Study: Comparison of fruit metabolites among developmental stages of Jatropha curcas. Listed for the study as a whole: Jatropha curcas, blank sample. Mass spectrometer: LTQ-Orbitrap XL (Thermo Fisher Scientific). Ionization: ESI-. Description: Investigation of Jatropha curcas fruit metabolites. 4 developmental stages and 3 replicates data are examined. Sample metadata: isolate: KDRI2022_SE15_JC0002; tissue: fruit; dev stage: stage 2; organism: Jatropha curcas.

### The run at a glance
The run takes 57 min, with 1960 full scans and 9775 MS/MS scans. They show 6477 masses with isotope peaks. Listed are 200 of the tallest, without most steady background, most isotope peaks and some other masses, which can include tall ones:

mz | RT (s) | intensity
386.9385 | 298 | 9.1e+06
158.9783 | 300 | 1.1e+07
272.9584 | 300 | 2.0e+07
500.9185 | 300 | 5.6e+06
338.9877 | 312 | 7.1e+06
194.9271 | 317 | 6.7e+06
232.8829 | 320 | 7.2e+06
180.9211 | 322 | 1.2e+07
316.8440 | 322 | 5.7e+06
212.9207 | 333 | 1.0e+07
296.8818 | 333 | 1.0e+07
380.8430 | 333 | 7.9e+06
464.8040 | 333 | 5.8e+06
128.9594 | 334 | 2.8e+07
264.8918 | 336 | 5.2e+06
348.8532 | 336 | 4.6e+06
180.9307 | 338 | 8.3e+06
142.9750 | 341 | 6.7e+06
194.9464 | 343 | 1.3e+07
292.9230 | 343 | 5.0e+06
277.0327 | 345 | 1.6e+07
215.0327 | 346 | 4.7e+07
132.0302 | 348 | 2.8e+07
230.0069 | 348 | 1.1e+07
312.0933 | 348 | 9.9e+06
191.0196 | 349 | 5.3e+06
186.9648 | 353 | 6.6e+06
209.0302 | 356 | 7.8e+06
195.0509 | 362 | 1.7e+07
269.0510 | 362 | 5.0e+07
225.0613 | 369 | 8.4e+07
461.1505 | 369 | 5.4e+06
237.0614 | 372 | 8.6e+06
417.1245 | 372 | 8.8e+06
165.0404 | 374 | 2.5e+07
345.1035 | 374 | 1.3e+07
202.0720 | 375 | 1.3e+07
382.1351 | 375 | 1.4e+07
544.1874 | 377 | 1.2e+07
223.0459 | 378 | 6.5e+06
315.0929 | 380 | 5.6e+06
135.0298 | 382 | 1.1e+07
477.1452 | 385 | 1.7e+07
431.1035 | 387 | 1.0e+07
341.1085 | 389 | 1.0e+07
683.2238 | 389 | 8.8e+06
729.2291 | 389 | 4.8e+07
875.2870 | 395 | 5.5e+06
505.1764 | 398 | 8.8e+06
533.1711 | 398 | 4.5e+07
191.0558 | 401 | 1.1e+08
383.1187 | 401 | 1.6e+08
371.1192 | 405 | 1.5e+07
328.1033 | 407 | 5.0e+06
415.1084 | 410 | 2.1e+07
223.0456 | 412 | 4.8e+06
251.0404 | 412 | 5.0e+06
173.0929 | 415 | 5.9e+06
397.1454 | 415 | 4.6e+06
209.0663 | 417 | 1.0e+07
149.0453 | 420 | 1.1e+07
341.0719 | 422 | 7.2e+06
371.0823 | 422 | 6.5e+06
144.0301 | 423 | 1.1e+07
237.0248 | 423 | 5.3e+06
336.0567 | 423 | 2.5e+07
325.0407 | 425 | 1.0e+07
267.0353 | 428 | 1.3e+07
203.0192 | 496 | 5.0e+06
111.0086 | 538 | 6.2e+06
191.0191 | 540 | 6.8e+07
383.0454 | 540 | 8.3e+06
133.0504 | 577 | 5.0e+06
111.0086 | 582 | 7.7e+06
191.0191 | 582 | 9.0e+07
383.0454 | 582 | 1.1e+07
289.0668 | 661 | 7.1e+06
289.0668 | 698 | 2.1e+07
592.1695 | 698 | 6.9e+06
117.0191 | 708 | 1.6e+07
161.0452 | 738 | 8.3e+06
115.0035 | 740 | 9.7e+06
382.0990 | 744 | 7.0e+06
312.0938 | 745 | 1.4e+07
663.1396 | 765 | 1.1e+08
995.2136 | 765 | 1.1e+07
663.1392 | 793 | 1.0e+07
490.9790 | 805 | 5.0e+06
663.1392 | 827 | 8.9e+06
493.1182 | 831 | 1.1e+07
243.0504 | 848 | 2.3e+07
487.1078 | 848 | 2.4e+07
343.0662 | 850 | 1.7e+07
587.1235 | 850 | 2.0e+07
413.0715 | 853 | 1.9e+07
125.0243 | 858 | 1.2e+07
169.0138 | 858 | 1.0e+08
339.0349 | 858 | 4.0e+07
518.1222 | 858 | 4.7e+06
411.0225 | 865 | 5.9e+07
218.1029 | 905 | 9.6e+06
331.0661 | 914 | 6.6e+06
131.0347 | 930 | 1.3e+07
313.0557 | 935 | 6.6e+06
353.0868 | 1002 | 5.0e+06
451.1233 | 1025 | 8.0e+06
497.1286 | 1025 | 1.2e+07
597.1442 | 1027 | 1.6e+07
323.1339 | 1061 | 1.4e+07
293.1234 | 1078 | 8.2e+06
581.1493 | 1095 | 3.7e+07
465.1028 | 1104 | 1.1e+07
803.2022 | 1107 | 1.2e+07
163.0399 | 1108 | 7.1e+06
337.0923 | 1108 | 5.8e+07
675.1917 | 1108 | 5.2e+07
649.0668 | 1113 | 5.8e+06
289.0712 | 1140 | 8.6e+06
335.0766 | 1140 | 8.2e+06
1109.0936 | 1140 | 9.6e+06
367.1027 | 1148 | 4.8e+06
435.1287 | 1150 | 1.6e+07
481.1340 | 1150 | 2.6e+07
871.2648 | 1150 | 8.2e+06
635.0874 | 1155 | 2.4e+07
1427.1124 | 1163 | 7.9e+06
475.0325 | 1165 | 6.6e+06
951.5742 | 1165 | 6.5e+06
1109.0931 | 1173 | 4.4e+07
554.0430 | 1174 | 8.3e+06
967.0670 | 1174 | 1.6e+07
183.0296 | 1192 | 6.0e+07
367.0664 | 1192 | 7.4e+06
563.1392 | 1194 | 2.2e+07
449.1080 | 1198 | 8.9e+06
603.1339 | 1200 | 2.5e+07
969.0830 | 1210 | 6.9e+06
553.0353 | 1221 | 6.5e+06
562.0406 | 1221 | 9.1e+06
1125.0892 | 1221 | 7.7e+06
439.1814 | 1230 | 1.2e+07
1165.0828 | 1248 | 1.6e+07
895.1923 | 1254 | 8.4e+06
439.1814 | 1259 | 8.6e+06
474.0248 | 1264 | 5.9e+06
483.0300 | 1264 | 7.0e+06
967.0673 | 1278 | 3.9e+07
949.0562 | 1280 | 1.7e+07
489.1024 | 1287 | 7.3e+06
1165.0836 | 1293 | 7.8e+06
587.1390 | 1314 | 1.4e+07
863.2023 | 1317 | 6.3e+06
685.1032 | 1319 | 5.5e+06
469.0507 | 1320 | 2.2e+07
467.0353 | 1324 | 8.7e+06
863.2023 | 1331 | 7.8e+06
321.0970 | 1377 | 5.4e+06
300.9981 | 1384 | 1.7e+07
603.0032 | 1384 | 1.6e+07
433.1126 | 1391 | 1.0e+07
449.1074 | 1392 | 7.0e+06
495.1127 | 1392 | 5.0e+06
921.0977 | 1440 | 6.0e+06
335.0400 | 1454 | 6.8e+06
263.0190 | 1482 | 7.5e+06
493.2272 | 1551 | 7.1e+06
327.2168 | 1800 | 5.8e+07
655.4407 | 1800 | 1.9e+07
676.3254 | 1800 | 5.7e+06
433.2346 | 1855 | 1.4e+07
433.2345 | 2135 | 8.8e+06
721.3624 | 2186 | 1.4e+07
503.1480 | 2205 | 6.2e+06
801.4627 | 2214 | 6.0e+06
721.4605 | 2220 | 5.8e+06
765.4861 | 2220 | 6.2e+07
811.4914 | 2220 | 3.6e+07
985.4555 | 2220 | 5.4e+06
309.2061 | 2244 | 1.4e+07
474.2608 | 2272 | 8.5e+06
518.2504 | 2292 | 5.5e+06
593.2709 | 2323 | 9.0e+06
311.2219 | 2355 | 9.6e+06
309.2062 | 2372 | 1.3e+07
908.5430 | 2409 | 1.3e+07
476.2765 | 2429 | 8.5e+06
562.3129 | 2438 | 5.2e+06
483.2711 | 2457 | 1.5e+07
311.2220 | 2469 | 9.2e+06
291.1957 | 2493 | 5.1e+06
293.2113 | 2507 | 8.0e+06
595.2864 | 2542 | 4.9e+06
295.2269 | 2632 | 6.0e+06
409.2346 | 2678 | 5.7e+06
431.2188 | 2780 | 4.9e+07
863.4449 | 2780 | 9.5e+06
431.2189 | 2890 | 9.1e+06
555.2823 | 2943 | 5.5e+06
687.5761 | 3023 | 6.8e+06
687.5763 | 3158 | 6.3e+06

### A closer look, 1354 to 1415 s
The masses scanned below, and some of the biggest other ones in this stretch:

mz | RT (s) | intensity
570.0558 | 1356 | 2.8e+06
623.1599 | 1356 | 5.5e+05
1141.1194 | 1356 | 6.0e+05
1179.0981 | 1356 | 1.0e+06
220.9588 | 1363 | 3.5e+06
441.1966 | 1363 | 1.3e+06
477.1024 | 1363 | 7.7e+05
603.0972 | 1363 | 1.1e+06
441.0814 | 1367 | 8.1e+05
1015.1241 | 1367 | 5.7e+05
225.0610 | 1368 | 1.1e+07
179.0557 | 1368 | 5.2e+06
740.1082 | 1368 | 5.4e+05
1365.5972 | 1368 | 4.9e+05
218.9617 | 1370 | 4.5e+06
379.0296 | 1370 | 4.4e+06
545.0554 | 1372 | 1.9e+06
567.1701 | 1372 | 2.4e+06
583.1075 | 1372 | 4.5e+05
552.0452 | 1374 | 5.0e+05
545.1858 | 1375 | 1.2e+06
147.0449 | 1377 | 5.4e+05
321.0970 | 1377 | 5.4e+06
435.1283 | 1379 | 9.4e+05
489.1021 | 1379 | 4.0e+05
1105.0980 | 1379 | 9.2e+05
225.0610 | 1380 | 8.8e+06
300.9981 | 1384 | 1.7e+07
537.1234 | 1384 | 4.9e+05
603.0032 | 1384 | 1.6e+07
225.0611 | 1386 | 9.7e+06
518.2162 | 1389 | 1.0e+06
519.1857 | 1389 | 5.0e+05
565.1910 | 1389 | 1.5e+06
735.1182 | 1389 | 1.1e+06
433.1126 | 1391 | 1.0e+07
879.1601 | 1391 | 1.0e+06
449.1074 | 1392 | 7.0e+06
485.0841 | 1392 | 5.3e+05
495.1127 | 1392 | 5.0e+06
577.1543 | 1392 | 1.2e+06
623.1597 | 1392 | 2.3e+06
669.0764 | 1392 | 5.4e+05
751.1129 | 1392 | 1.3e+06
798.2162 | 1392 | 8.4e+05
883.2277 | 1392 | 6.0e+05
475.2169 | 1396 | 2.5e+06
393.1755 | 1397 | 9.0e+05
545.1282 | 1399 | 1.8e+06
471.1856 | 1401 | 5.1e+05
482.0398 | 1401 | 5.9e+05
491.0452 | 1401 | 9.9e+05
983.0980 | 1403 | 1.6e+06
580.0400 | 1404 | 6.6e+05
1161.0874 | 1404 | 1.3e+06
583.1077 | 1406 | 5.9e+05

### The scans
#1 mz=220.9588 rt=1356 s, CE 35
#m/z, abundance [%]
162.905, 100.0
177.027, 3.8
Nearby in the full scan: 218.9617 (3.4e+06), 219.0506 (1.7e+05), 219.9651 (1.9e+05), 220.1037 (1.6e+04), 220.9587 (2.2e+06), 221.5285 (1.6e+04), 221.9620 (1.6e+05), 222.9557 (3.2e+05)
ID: Best ion formula, uncertain: C8H5Cl2O3-. What was isolated is the M+2 isotope of that ion.

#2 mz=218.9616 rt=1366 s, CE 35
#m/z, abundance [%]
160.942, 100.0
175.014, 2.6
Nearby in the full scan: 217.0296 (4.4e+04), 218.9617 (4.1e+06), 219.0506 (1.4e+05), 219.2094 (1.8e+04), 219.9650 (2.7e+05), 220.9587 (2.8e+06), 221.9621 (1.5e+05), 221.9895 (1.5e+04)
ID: Ion formula C8H5Cl2O3-; adduct and structure open. This scan alone may not settle the call. Much of the strong signal is not assigned to this ion.

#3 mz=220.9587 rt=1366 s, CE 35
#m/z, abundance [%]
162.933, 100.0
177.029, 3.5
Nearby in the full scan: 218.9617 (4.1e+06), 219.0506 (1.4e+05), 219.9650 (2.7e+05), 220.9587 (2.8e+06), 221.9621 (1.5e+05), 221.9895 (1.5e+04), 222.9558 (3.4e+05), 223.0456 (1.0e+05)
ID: Best ion formula, uncertain: C8H5Cl2O3-. What was isolated is the M+2 isotope of that ion.

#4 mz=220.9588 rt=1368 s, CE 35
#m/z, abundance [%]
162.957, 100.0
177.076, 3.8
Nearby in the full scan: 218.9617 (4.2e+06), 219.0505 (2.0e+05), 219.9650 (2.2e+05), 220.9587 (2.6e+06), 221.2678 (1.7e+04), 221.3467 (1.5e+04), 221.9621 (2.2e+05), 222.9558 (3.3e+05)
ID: Ion formula C8H5Cl2O3-; adduct and structure open. What was isolated is the M+2 isotope of that ion.

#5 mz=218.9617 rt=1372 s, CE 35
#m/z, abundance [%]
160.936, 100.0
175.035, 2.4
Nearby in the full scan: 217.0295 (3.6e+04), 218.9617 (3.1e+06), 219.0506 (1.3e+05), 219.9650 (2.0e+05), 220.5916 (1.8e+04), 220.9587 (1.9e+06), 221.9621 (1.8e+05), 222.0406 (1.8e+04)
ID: Best ion formula, uncertain: C8H5Cl2O3-. Much of the strong signal is not assigned to this ion.

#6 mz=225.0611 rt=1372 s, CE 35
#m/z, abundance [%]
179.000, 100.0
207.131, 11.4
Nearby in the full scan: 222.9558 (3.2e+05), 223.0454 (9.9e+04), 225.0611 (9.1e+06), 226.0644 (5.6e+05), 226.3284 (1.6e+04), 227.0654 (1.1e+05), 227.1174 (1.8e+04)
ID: Best ion formula, uncertain: C7H13O8-. This ion alone may not settle the call. Much of the strong signal is not assigned to this ion.

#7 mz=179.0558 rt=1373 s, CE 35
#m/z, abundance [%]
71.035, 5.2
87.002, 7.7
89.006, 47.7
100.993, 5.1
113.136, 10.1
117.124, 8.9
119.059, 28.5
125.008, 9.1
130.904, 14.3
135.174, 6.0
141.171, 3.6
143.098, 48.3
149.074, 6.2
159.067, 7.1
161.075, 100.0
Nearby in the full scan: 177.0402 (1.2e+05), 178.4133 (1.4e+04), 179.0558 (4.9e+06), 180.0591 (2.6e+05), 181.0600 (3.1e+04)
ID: Best ion formula, uncertain: C6H11O6-. This scan alone may not settle the call. Much of the strong signal is not assigned to this ion.

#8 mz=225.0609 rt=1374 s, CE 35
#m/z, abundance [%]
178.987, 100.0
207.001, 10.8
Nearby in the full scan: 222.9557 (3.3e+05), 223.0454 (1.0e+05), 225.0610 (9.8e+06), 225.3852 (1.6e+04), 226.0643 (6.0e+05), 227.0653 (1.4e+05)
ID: Best ion formula, uncertain: C7H13O8-. This ion alone may not settle the call. Much of the strong signal is not assigned to this ion.

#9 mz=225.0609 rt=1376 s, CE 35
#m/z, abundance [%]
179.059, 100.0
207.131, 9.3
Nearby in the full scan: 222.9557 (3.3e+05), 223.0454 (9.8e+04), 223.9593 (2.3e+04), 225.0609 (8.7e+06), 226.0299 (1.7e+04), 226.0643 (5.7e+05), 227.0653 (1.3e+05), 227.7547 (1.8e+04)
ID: Best ion formula, uncertain: C7H13O8-. This ion alone may not settle the call.

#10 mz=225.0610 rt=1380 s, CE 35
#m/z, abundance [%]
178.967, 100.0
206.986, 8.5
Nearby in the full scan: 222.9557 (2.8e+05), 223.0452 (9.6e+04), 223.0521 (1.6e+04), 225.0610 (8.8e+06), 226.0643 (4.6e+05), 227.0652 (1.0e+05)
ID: Best ion formula, uncertain: C7H13O8-. This ion alone may not settle the call. Much of the strong signal is not assigned to this ion.

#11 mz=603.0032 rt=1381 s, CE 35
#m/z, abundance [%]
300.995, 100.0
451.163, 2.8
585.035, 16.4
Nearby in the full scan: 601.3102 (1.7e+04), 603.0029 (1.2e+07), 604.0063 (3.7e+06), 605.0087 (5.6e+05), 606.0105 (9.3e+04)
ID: Best ion formula, uncertain: C28H11O16-. This ion alone may not settle the call. Much of the strong signal is not assigned to this ion.

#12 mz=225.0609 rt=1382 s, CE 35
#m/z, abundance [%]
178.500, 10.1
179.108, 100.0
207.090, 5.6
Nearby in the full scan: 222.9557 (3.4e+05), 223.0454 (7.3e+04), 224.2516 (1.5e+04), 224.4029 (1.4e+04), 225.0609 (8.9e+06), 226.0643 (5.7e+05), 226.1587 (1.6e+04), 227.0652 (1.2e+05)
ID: Best ion formula, uncertain: C7H13O8-. This ion alone may not settle the call. Much of the strong signal is not assigned to this ion.

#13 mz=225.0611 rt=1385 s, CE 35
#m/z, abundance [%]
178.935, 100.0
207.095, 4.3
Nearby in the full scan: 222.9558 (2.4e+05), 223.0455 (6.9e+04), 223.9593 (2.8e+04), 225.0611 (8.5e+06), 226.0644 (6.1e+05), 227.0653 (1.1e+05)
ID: Best ion formula, uncertain: C7H13O8-. This scan alone may not settle the call. Much of the strong signal is not assigned to this ion.

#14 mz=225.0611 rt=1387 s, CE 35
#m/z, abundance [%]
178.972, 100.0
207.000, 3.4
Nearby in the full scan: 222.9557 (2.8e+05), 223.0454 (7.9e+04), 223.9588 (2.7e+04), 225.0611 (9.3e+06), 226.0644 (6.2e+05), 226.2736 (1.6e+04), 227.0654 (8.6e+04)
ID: Best ion formula, uncertain: C7H13O8-. This scan alone may not settle the call. Much of the strong signal is not assigned to this ion.

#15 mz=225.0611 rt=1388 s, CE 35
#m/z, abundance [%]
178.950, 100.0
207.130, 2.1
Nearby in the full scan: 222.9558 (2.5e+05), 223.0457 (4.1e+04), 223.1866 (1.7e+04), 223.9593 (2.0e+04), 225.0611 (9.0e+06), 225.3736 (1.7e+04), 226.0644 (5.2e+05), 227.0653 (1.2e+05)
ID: Best ion formula, uncertain: C7H13O8-. This scan alone may not settle the call. Much of the strong signal is not assigned to this ion.

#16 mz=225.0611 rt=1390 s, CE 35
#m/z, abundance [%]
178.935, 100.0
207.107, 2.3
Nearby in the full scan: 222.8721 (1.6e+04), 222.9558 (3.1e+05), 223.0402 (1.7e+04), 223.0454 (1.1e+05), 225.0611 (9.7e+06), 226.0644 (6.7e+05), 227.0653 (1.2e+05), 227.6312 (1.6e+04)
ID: Best ion formula, uncertain: C7H13O8-. This scan alone may not settle the call. Much of the strong signal is not assigned to this ion.

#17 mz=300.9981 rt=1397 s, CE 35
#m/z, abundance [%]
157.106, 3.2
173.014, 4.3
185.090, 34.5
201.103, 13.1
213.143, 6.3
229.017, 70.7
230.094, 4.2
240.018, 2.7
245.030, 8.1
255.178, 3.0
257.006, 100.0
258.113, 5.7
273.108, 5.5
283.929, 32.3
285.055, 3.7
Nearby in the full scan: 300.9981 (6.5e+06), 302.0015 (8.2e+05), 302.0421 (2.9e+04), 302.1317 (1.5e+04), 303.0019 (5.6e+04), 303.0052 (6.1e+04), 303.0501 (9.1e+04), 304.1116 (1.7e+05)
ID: Ion formula C14H5O8-; adduct and structure open.

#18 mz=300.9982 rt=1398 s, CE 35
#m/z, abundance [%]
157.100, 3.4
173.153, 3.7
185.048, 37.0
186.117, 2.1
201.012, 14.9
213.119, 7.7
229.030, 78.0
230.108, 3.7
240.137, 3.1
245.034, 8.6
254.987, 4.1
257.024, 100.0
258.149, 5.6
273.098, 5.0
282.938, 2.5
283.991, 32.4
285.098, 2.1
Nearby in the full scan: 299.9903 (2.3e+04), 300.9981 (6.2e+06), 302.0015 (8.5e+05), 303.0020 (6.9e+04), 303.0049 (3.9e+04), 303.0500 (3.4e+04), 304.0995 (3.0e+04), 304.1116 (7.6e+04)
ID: Best ion formula, uncertain: C14H5O8-. This scan alone may not settle the call. Much of the strong signal is not assigned to this ion.

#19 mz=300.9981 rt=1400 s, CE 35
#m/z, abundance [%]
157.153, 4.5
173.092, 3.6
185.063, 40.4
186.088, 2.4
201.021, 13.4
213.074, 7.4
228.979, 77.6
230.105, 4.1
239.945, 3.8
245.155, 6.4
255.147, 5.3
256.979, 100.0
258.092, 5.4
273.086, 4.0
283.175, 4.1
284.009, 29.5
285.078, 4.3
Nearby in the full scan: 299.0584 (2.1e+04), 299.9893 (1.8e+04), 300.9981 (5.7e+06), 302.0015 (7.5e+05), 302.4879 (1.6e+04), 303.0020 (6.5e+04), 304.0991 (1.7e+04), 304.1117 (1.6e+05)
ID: Best ion formula, uncertain: C14H5O8-. This scan alone may not settle the call.

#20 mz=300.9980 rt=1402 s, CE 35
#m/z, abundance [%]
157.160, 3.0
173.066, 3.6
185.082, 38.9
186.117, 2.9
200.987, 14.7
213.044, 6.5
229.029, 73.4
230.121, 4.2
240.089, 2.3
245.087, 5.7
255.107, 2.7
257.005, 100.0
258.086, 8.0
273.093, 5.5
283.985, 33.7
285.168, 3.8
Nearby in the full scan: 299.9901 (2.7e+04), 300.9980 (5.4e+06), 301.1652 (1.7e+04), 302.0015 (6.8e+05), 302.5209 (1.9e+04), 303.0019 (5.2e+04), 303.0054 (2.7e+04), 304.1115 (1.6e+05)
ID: Ion formula C14H5O8-; adduct and structure open. This scan alone may not settle the call.

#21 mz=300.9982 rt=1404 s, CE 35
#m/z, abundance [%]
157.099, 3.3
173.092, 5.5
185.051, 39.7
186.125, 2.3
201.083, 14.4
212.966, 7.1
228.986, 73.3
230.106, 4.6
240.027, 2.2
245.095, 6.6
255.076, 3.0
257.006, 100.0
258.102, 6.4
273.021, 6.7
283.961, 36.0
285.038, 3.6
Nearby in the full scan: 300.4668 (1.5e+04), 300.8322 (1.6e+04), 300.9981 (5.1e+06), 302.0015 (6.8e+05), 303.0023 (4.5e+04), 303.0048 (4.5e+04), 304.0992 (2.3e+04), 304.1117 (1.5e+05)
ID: Best ion formula, uncertain: C14H5O8-. This scan alone may not settle the call.

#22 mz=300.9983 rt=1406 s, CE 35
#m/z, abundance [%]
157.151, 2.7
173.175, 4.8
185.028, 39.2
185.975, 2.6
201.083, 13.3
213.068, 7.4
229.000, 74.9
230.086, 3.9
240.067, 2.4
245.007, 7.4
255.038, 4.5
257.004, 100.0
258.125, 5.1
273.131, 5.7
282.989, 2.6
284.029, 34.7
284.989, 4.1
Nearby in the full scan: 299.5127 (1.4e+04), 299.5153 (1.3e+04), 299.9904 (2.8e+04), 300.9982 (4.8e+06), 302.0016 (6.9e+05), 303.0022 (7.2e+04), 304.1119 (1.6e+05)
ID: Best ion formula, uncertain: C14H5O8-.

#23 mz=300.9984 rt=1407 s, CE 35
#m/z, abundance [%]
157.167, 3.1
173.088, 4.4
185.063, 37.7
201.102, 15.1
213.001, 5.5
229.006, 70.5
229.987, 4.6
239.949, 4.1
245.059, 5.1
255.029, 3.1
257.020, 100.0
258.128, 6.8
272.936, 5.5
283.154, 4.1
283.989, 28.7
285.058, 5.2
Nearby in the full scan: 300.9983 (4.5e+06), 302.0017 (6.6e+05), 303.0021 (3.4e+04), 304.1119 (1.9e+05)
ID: Ion formula C14H5O8-; adduct and structure open. This scan alone may not settle the call. Much of the strong signal is not assigned to this ion.

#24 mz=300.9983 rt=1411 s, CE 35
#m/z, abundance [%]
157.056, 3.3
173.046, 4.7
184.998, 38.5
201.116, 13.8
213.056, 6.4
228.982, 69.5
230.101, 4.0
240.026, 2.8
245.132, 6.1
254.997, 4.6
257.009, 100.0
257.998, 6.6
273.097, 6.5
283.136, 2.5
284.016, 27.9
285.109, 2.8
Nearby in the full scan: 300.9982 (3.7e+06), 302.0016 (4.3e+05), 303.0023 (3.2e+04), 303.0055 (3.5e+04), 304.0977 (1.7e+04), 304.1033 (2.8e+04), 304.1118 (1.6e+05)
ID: Best ion formula, uncertain: C14H5O8-.

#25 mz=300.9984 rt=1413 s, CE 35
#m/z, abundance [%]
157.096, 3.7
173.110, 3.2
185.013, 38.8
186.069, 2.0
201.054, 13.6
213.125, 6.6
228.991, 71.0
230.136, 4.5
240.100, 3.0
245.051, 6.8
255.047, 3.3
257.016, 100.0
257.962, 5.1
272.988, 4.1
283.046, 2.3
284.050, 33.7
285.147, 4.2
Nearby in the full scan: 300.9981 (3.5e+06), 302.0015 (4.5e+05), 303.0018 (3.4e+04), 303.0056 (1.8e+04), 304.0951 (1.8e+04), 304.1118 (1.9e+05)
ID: Ion formula C14H5O8-; adduct and structure open. This scan alone may not settle the call. Much of the strong signal is not assigned to this ion.

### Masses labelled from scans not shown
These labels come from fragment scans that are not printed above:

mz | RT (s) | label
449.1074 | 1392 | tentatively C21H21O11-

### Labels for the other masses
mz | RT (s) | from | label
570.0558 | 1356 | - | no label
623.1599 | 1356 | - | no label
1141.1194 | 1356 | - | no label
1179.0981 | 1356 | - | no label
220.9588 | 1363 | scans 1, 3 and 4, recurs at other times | perhaps an isotope peak of C8H5Cl2O3- (perhaps background, or a peak's tail)
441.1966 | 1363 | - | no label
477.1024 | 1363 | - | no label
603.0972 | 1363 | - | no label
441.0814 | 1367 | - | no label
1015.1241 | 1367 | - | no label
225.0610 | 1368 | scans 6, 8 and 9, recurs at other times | tentatively C7H13O8- (the spectrum may be mixed) (perhaps background, or a peak's tail)
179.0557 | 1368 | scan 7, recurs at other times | tentatively C6H11O6- (the spectrum may be mixed) (perhaps background, or a peak's tail)
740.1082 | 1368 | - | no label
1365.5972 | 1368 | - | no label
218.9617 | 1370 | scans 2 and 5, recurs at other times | probably C8H5Cl2O3- (the spectrum may be mixed) (perhaps background, or a peak's tail)
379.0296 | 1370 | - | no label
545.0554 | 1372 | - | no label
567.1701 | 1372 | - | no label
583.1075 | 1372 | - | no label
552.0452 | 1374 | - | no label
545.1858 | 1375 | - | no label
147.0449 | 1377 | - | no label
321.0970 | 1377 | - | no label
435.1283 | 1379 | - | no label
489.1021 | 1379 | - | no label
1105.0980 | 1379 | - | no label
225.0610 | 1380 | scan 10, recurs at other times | tentatively C7H13O8- (the spectrum may be mixed) (perhaps background, or a peak's tail)
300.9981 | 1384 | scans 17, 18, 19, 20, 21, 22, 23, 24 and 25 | probably C14H5O8-
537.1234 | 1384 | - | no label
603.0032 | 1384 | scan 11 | tentatively C28H11O16- (the spectrum may be mixed)
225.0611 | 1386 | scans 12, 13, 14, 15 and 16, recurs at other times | tentatively C7H13O8- (the spectrum may be mixed) (perhaps background, or a peak's tail)
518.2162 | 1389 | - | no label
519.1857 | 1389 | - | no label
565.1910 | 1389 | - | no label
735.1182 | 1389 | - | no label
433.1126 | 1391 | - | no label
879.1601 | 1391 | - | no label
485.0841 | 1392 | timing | probably [M+Cl]- of the molecule that gives 449.1074 (tentatively C21H22O11)
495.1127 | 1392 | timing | probably [M+HCOO]- of the molecule that gives 449.1074 (tentatively C21H22O11)
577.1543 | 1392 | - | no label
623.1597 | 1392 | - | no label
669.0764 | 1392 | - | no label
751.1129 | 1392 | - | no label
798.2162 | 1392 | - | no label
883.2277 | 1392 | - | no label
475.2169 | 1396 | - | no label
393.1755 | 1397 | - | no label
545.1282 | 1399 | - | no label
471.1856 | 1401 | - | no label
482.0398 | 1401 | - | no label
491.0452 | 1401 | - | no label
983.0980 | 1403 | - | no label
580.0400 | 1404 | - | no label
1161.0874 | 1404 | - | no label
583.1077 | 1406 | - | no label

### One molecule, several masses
- At 1392 s, 3 masses probably come from one molecule, C21H22O11: 449.1074 [M-H]-, 495.1127 [M+HCOO]- and 485.0841 [M+Cl]-.